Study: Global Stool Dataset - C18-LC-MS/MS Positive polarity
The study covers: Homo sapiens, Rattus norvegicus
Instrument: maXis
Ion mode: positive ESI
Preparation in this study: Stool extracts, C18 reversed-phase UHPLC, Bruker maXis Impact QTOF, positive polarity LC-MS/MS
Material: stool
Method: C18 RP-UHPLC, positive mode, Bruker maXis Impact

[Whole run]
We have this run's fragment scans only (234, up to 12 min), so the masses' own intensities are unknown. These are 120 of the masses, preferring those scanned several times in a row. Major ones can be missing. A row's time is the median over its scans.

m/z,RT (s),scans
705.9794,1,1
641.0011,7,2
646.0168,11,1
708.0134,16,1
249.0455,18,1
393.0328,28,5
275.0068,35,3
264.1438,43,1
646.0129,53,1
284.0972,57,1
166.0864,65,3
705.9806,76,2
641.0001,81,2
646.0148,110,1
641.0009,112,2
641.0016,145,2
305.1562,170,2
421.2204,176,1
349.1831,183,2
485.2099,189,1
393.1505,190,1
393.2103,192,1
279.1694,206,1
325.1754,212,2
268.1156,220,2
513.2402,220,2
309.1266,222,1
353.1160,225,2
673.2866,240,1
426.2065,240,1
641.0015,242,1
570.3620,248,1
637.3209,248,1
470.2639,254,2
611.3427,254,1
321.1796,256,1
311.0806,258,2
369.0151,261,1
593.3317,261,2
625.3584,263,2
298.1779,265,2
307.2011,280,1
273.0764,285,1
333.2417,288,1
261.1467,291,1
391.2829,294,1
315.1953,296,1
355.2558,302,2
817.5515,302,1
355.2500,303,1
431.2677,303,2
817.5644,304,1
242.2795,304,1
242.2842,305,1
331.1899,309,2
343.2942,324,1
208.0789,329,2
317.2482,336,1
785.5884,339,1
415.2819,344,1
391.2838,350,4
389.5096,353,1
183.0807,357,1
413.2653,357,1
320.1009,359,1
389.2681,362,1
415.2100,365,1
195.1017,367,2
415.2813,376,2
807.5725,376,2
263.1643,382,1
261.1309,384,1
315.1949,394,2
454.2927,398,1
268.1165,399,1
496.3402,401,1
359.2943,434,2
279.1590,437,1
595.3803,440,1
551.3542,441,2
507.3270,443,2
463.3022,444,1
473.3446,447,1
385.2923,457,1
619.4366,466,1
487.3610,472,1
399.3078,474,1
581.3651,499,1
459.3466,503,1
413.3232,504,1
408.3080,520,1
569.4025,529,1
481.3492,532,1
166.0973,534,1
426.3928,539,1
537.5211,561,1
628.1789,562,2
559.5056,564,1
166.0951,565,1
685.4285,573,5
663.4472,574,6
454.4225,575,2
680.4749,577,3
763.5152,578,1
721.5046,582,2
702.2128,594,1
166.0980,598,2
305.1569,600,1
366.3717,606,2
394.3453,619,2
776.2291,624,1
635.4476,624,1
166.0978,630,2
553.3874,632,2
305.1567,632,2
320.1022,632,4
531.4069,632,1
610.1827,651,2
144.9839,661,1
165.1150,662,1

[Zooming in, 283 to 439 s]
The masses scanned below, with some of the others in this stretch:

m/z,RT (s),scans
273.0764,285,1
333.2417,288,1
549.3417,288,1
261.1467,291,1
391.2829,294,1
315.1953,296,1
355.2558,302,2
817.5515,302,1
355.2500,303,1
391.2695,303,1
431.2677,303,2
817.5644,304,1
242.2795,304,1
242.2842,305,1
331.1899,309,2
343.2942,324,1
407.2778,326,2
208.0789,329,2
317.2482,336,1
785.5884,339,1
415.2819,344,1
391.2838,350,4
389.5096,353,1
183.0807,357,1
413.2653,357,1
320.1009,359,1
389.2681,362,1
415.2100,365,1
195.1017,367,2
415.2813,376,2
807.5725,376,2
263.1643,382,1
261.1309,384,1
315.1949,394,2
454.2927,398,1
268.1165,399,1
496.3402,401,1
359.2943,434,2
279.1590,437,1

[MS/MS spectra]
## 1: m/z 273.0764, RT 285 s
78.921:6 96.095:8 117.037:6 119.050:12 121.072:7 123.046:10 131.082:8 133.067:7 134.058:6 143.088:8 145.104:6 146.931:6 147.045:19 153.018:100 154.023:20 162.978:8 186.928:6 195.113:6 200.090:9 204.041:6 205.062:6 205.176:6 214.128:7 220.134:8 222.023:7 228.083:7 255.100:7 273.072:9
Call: [M+H]+ of C15H12O5; a weak lead is naringenin, O=C1CC(c2ccc(O)cc2)Oc2cc(O)cc(O)c21 or something close to it. Estimated probability 0.58.
Peak formulas, by exact mass:
  153.018: C7H5O4+
  273.072: C15H13O5+ precursor
Structure candidates for C15H12O5 [M+H]+, most likely first:
  11% naringenin, O=C1CC(c2ccc(O)cc2)Oc2cc(O)cc(O)c21
  3% Naringenin chalcone, O=C(C=Cc1ccc(O)cc1)c1c(O)cc(O)cc1O
  86% something else

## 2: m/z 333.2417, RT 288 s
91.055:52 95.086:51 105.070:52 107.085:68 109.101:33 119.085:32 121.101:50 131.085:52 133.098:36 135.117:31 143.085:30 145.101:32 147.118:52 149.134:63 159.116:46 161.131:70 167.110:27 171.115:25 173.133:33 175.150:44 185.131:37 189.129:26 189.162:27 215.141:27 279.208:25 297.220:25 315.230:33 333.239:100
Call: Likely formula C21H32O3 ([M+H]+, ion C21H33O3+). Estimated probability 0.88. Likely class: Steroids and steroid derivatives.
Peak formulas, by exact mass:
  91.055: C7H7+
  95.086: C7H11+
  105.070: C8H9+
  107.085: C8H11+
  109.101: C8H13+
  119.085: C9H11+
  121.101: C9H13+
  131.085: C10H11+
  135.117: C10H15+
  143.085: C11H11+
  145.101: C11H13+
  159.116: C12H15+
  161.131: C12H17+
  173.133: C13H17+
  185.131: C14H17+
  189.162: C14H21+
  279.208: C21H27+
  297.220: C21H29O+
  315.230: C21H31O2+
  333.239: C21H33O3+ precursor
Structure candidates for C21H32O3 [M+H]+, most likely first:
  10% CC12CCC3C(CCC4CC(O)CCC43C)C1CC=C2C(=O)CO (in silico)
  7% Alfaxalone, CC(=O)C1CCC2C3CCC4CC(O)CCC4(C)C3C(=O)CC12C
  6% CC(=O)C1=CC(O)C2C3CCC4CC(O)CCC4(C)C3CCC12C
  4% CC(=O)C1CC2C3CCC4CC(O)CCC4(C)C3CCC2(C)C1=O
  3% CC(=O)C12OC1CC1C3CCC4CC(O)CCC4(C)C3CCC12C
  70% something else

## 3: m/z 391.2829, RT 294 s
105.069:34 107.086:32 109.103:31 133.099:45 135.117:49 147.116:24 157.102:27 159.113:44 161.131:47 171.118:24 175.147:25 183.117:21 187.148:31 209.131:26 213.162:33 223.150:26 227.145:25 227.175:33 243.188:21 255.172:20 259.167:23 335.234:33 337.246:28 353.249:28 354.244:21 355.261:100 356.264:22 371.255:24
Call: [M+H-H2O]+ of C24H40O5; a weak lead is cholic acid, CC(CCC(=O)O)C1CCC2C3C(O)CC4CC(O)CCC4(C)C3CC(O)C12C or something close to it.

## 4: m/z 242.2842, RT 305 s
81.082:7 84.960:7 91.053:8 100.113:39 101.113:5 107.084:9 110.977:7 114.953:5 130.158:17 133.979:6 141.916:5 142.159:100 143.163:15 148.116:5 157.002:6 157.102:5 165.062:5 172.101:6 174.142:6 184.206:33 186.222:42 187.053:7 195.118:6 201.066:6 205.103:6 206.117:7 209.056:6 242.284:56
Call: Likely Tetrabutylammonium, CCCC[N+](CCCC)(CCCC)CCCC (C16H36N, [M]+). Estimated probability 0.90. Likely class: Organonitrogen compounds.
Peak formulas, by exact mass:
  100.113: C6H14N+
  130.158: C8H20N+
  142.159: C9H20N+
  184.206: C12H26N+
  186.222: C12H28N+
  242.284: C16H36N+ precursor
Structure candidates for C16H36N [M]+, most likely first:
  90% Tetrabutylammonium, CCCC[N+](CCCC)(CCCC)CCCC
  10% something else

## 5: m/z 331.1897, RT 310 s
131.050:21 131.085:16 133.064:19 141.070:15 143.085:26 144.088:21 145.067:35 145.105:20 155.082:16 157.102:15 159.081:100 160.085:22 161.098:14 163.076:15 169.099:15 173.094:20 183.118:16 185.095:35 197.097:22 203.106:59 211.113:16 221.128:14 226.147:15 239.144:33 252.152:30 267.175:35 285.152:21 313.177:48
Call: [M+H]+ of C20H26O4; a weak lead is 15-Hydroxy-7-oxodehydroabietic acid, CC(C)(O)c1ccc2c(c1)C(=O)CC1C(C)(C(=O)O)CCCC21C or something close to it. Estimated probability 0.70. Likely class: Prenol lipids.
Peak formulas, by exact mass:
  131.050: C9H7O+
  131.085: C10H11+
  133.064: C9H9O+
  141.070: C11H9+
  143.085: C11H11+
  159.081: C11H11O+
  163.076: C10H11O2+
  185.095: C13H13O+
  203.106: C13H15O2+
  239.144: C17H19O+
  267.175: C19H23O+
  313.177: C20H25O3+
Structure candidates for C20H26O4 [M+H]+, most likely first:
  43% 15-Hydroxy-7-oxodehydroabietic acid, CC(C)(O)c1ccc2c(c1)C(=O)CC1C(C)(C(=O)O)CCCC21C
  3% CC(CO)c1ccc2c(c1)C(=O)CC1C(C)(C(=O)O)CCCC21C (in silico)
  54% something else

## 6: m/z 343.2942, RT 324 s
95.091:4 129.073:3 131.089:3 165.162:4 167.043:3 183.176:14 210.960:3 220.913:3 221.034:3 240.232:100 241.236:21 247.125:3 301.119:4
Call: Ion formula probably C19H39N2O3+. Estimated probability 0.89. Likely class: Carboxylic acids and derivatives.
Peak formulas, by exact mass:
  165.162: C12H21+
  240.232: C15H30NO+

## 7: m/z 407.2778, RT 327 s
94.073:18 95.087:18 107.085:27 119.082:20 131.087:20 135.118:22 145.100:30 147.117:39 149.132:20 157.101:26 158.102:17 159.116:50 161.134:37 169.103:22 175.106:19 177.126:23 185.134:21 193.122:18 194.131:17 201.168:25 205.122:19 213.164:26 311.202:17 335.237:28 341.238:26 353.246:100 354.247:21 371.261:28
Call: Ion formula C24H39O5+; adduct and structure open. Estimated probability 0.99. Likely class: Steroids and steroid derivatives.
Peak formulas, by exact mass:
  107.085: C8H11+
  135.118: C10H15+
  145.100: C11H13+
  147.117: C11H15+
  149.132: C11H17+
  157.101: C12H13+
  159.116: C12H15+
  177.126: C12H17O+
  193.122: C12H17O2+
  205.122: C13H17O2+
  213.164: C16H21+
  311.202: C21H27O2+
  335.237: C24H31O+
  353.246: C24H33O2+

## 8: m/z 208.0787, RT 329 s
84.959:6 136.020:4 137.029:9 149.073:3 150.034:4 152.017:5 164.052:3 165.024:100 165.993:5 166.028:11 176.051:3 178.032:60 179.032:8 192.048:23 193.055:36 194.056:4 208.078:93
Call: Likely formula C11H13NOS ([M+H]+, ion C11H14NOS+). Estimated probability 0.93.
Peak formulas, by exact mass:
  152.017: C7H6NOS+
  178.032: C9H8NOS+
  192.048: C10H10NOS+
  208.078: C11H14NOS+ precursor

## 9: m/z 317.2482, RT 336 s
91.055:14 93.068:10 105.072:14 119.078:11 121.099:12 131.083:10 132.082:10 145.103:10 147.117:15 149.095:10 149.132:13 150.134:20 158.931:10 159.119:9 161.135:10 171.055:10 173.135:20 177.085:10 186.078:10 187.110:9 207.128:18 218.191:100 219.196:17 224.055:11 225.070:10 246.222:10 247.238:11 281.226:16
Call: Ion formula C21H33O2+; adduct and structure open. This scan alone may not settle the call. Much of the strong signal is not assigned to this ion.

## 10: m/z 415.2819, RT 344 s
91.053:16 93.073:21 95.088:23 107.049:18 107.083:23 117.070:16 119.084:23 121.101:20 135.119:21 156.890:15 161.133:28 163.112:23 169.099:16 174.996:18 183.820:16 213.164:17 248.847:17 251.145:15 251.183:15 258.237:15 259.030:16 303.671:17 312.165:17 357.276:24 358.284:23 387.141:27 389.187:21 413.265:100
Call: Ion formula probably C24H40NaO4+. This scan alone may not settle the call.

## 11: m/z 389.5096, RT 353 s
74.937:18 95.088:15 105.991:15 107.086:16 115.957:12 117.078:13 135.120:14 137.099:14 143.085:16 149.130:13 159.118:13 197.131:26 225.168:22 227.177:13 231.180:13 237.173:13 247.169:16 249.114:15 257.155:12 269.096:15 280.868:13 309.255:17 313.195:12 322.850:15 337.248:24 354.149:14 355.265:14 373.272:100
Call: Fragments with one fitting formula: 107.086 C8H11+.

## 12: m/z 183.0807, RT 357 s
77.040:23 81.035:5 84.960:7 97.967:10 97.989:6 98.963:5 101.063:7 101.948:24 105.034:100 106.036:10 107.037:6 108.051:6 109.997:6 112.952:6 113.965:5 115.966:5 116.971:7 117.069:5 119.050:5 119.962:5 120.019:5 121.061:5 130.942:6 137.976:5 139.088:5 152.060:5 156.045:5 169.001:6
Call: [M+H]+ of C13H10O; best candidate, uncertain: Benzophenone, O=C(c1ccccc1)c1ccccc1. Estimated probability 0.58. Likely class: Benzene and substituted derivatives.
Peak formulas, by exact mass:
  105.034: C7H5O+
  117.069: C9H9+
  119.050: C8H7O+
Structure candidates for C13H10O [M+H]+, most likely first:
  58% Benzophenone, O=C(c1ccccc1)c1ccccc1
  42% something else

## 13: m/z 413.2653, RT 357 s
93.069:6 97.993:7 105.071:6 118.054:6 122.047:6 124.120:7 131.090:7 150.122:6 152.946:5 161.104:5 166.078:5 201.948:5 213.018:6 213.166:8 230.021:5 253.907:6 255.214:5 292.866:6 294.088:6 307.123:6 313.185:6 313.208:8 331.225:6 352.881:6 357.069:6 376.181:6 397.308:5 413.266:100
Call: Ion formula probably C24H38NaO4+. This scan alone may not settle the call.

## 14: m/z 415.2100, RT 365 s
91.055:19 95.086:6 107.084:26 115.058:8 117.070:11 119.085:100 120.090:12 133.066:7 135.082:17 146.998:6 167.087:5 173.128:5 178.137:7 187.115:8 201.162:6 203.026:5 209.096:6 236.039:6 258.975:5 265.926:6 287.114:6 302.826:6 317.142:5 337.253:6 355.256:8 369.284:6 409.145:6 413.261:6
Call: Ion formula probably C24H31O6+. Estimated probability 0.67.
Peak formulas, by exact mass:
  91.055: C7H7+
  95.086: C7H11+
  107.084: C8H11+
  117.070: C9H9+
  119.085: C9H11+
  201.162: C15H21+
  209.096: C15H13O+
Structure candidates, most likely first:
  16% COCC(Cc1ccc(OC)c(OC)c1)C(COC)Cc1cc(OC)c2c(c1)OCO2 as [M+H-H2O]+
  6% CCc1ccc(C2OC3COC(c4ccc(CC)cc4)OC3C(C(O)CO)O2)cc1 as [M+H]+
  78% something else

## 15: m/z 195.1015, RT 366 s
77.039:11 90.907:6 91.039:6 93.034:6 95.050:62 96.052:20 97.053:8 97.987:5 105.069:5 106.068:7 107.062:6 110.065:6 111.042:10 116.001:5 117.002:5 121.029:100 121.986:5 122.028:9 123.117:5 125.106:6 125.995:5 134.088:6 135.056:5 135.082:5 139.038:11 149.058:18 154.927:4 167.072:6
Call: Likely formula C11H14O3 ([M+H]+, ion C11H15O3+). Estimated probability 0.90. Likely class: Benzene and substituted derivatives.
Peak formulas, by exact mass:
  77.039: C6H5+
  91.039: C3H7O3+
  93.034: C6H5O+
  95.050: C6H7O+
  105.069: C8H9+
  121.029: C7H5O2+
  123.117: C9H15+
  139.038: C7H7O3+
  149.058: C9H9O2+

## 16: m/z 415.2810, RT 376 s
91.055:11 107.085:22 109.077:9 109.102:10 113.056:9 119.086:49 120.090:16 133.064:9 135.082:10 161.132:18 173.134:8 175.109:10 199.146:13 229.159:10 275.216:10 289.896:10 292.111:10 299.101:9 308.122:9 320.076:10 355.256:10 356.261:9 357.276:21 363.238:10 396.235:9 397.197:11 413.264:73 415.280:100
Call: Ion formula probably C24H40NaO4+.

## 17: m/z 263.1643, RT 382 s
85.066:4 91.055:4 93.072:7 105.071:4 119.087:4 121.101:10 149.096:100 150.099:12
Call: Likely formula C16H22O3 ([M+H]+, ion C16H23O3+). Estimated probability 0.88.
Peak formulas, by exact mass:
  121.101: C9H13+
  149.096: C10H13O+

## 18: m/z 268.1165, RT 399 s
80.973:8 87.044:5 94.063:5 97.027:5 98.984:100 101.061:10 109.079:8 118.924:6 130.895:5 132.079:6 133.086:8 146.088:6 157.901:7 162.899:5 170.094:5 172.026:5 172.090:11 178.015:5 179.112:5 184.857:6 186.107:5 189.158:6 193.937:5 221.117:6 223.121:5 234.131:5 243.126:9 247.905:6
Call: Fragments with one fitting formula: 101.061 C5H9O2+, 87.044 C4H7O2+.

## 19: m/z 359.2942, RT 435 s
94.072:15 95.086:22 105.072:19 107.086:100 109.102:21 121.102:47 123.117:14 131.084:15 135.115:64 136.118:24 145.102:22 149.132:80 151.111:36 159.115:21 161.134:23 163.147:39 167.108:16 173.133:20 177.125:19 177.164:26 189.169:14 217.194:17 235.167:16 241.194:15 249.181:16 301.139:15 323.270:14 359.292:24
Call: Ion formula C24H39O2+; adduct and structure open. Estimated probability 1.00. Likely class: Steroids and steroid derivatives.
Peak formulas, by exact mass:
  95.086: C7H11+
  107.086: C8H11+
  109.102: C8H13+
  121.102: C9H13+
  123.117: C9H15+
  131.084: C10H11+
  135.115: C10H15+
  149.132: C11H17+
  151.111: C10H15O+
  163.147: C12H19+
  173.133: C13H17+
  177.164: C13H21+
  217.194: C16H25+
  235.167: C15H23O2+
  241.194: C18H25+
  323.270: C24H35+
  359.292: C24H39O2+ precursor

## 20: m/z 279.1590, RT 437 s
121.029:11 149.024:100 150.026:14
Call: Likely formula C16H22O4 ([M+H]+, ion C16H23O4+). Estimated probability 0.82. Likely class: Benzene and substituted derivatives.
Peak formulas, by exact mass:
  121.029: C7H5O2+
  149.024: C8H5O3+
Structure candidates for C16H22O4 [M+H]+, most likely first:
  31% Octyl hydrogen phthalate, CCCCCCCCOC(=O)c1ccccc1C(=O)O
  7% Dibutyl phthalate, CCCCOC(=O)c1ccccc1C(=O)OCCCC
  6% Diisobutyl phthalate, CC(C)COC(=O)c1ccccc1C(=O)OCC(C)C
  4% Butyl isobutyl phthalate, CCCCOC(=O)c1ccccc1C(=O)OCC(C)C
  52% something else

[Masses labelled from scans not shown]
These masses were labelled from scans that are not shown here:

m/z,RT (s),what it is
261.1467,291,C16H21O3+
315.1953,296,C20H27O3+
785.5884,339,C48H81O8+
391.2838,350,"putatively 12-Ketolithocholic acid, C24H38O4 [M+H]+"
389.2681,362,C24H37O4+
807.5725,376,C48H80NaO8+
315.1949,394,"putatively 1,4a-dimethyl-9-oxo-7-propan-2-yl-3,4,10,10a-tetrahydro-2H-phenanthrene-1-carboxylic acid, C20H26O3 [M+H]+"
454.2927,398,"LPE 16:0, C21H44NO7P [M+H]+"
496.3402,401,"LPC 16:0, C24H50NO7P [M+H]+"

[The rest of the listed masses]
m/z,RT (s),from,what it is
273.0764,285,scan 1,"tentatively naringenin or an isomer, C15H12O5 [M+H]+"
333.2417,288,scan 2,probably C21H32O3 [M+H]+
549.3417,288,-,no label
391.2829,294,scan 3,"tentatively cholic acid or an isomer, C24H40O5 [M+H-H2O]+"
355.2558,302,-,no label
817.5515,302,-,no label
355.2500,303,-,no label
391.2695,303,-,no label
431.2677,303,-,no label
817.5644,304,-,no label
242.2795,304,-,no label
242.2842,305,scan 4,"likely Tetrabutylammonium, C16H36N [M]+, usually a lab contaminant"
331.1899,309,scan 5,"tentatively 15-Hydroxy-7-oxodehydroabietic acid or an isomer, C20H26O4 [M+H]+"
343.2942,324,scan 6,tentatively C19H39N2O3+
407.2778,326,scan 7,C24H39O5+
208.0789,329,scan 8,probably C11H13NOS [M+H]+
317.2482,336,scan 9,probably C21H33O2+ (the spectrum may be mixed)
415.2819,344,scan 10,tentatively C24H40NaO4+
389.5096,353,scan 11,no label
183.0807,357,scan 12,"tentatively Benzophenone, C13H10O [M+H]+, usually a lab contaminant"
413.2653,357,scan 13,tentatively C24H38NaO4+
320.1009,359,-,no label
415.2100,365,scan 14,tentatively C24H31O6+
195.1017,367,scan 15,probably C11H14O3 [M+H]+
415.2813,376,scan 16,tentatively C24H40NaO4+
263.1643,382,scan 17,probably C16H22O3 [M+H]+
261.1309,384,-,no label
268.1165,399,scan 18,no label
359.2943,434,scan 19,C24H39O2+
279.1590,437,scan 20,probably C16H22O4 [M+H]+